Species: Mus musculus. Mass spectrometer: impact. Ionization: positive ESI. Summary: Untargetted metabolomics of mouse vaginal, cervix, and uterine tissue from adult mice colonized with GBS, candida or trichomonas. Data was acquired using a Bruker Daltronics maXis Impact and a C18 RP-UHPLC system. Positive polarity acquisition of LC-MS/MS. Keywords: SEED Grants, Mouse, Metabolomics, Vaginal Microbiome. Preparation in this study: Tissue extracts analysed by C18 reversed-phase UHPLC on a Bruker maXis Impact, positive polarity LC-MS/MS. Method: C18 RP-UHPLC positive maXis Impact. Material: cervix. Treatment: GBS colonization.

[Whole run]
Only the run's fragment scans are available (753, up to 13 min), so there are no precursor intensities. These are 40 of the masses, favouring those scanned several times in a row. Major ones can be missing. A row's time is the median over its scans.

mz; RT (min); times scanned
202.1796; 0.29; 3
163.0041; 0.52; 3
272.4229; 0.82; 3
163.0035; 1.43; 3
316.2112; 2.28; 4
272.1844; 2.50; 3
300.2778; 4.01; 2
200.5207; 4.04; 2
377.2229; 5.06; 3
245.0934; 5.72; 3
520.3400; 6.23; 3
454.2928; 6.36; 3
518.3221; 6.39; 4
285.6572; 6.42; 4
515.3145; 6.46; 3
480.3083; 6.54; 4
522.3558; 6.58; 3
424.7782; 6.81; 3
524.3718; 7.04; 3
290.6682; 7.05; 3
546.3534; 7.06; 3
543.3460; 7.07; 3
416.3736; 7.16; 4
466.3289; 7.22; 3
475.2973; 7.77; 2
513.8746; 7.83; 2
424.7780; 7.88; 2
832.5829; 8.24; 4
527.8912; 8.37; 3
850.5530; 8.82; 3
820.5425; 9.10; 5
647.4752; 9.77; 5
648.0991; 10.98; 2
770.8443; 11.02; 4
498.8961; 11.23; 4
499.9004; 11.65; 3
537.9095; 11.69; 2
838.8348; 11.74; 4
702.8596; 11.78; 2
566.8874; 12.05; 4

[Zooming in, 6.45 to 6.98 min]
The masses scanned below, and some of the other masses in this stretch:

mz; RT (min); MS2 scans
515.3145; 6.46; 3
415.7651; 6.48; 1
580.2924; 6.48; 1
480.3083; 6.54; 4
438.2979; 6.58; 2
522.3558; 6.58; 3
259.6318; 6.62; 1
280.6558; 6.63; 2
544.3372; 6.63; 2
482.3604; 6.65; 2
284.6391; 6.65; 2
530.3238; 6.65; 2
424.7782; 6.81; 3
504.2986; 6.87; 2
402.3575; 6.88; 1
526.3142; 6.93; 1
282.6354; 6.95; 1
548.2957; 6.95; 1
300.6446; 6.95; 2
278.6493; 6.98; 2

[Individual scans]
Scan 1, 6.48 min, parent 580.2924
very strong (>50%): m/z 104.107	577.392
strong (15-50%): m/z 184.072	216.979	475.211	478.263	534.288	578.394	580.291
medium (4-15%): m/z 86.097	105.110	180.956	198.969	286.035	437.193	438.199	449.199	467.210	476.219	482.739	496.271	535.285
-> Mass differences fit CH2O2 to 534.288.

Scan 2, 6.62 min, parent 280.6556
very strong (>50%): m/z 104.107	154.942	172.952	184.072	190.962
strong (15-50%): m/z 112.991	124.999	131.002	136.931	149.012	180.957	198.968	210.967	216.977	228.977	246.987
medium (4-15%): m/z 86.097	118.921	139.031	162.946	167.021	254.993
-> Reads as inorganic or metal-containing ion. This scan alone may not settle the call.

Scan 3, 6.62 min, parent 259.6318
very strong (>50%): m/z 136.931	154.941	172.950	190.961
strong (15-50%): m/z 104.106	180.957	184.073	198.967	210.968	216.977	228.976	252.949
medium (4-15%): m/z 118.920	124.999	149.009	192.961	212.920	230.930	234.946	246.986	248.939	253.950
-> Reads as inorganic or metal-containing ion.

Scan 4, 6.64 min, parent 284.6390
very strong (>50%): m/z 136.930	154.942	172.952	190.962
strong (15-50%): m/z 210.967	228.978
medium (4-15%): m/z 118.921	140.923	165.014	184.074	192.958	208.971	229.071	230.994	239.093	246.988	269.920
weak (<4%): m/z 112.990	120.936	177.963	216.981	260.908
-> Reads as inorganic or metal-containing ion.

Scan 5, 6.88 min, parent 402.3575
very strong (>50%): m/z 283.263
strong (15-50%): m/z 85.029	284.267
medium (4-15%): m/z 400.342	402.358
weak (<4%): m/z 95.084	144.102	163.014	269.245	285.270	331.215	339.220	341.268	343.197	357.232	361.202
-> Tentatively 2-hexadecanoyloxyethyl-bis(2-hydroxyethyl)-methylazanium, CCCCCCCCCCCCCCCC(=O)OCC[N+](C)(CCO)CCO or a related isomer (C23H48NO4, [M]+).
Assigned peaks: m/z 402.358 C23H48NO4+ precursor; m/z 283.263 C18H35O2+ (loss of C5H13NO2); m/z 85.029 C4H5O2+

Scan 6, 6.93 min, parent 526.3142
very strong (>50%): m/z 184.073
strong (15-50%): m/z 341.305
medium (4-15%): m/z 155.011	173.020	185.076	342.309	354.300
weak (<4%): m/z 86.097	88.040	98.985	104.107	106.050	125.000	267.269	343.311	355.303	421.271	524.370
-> A weak lead: LPS 18:0, C24H48NO9P, [M+H]+.
Assigned peaks: m/z 354.300 C21H40NO3+ (loss of C3H9O6P); m/z 341.305 C21H41O3+ (loss of C3H8NO6P); m/z 184.073 C5H15NO4P+; m/z 173.020 C3H10O6P+; m/z 155.011 C3H8O5P+

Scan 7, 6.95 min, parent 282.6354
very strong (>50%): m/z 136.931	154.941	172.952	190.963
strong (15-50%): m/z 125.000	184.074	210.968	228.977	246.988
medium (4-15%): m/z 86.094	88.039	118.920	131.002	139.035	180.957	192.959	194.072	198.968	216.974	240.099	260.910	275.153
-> Reads as inorganic or metal-containing ion.

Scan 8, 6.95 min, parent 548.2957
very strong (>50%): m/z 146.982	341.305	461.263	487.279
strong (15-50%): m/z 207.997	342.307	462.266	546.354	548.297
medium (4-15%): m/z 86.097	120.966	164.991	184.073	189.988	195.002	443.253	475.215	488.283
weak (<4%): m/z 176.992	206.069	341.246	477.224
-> Comes out with scan 6, and together they fit one molecule, C24H48NO9P, as [M+H]+ there and [M+Na]+ here. A weak lead: LPS 18:0, C24H48NO9P, [M+Na]+.
Assigned peaks: m/z 548.297 C24H48NNaO9P+ precursor; m/z 487.279 C23H45NaO7P+ (loss of CH3NO2); m/z 341.305 C21H41O3+; m/z 195.002 C3H9NaO6P+; m/z 189.988 C3H6NNaO5P+; m/z 146.982 C2H5NaO4P+; m/z 86.097 C5H12N+

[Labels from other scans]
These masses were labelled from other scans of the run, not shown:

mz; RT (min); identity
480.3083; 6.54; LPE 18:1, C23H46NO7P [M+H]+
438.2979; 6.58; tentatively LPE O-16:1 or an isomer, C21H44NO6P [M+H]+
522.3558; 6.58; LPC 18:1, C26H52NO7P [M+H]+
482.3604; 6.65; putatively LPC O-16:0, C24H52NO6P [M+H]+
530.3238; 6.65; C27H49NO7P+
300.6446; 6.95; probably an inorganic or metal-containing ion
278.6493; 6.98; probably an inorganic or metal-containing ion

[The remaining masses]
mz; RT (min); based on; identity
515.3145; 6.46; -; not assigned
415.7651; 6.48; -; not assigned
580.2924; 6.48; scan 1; not assigned
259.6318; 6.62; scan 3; probably an inorganic or metal-containing ion
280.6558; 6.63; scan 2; probably an inorganic or metal-containing ion
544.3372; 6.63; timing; probably [M+Na]+ of the molecule that gives 522.3558 (LPC 18:1)
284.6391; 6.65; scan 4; probably an inorganic or metal-containing ion
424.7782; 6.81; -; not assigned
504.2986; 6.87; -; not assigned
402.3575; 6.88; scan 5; tentatively 2-hexadecanoyloxyethyl-bis(2-hydroxyethyl)-methylazanium or an isomer, C23H48NO4 [M]+, usually a lab contaminant
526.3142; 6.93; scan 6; tentatively LPS 18:0, C24H48NO9P [M+H]+
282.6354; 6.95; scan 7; probably an inorganic or metal-containing ion
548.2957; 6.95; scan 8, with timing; probably [M+Na]+ of the molecule that gives 526.3142 (tentatively LPS 18:0)

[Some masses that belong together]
- At 6.58 min, 2 masses probably come from one molecule, LPC 18:1 (C26H52NO7P): 522.3558 [M+H]+ and 544.3372 [M+Na]+.
- At 6.93 min, 2 masses probably come from one molecule, tentatively LPS 18:0 (C24H48NO9P): 526.3142 [M+H]+ and 548.2957 [M+Na]+.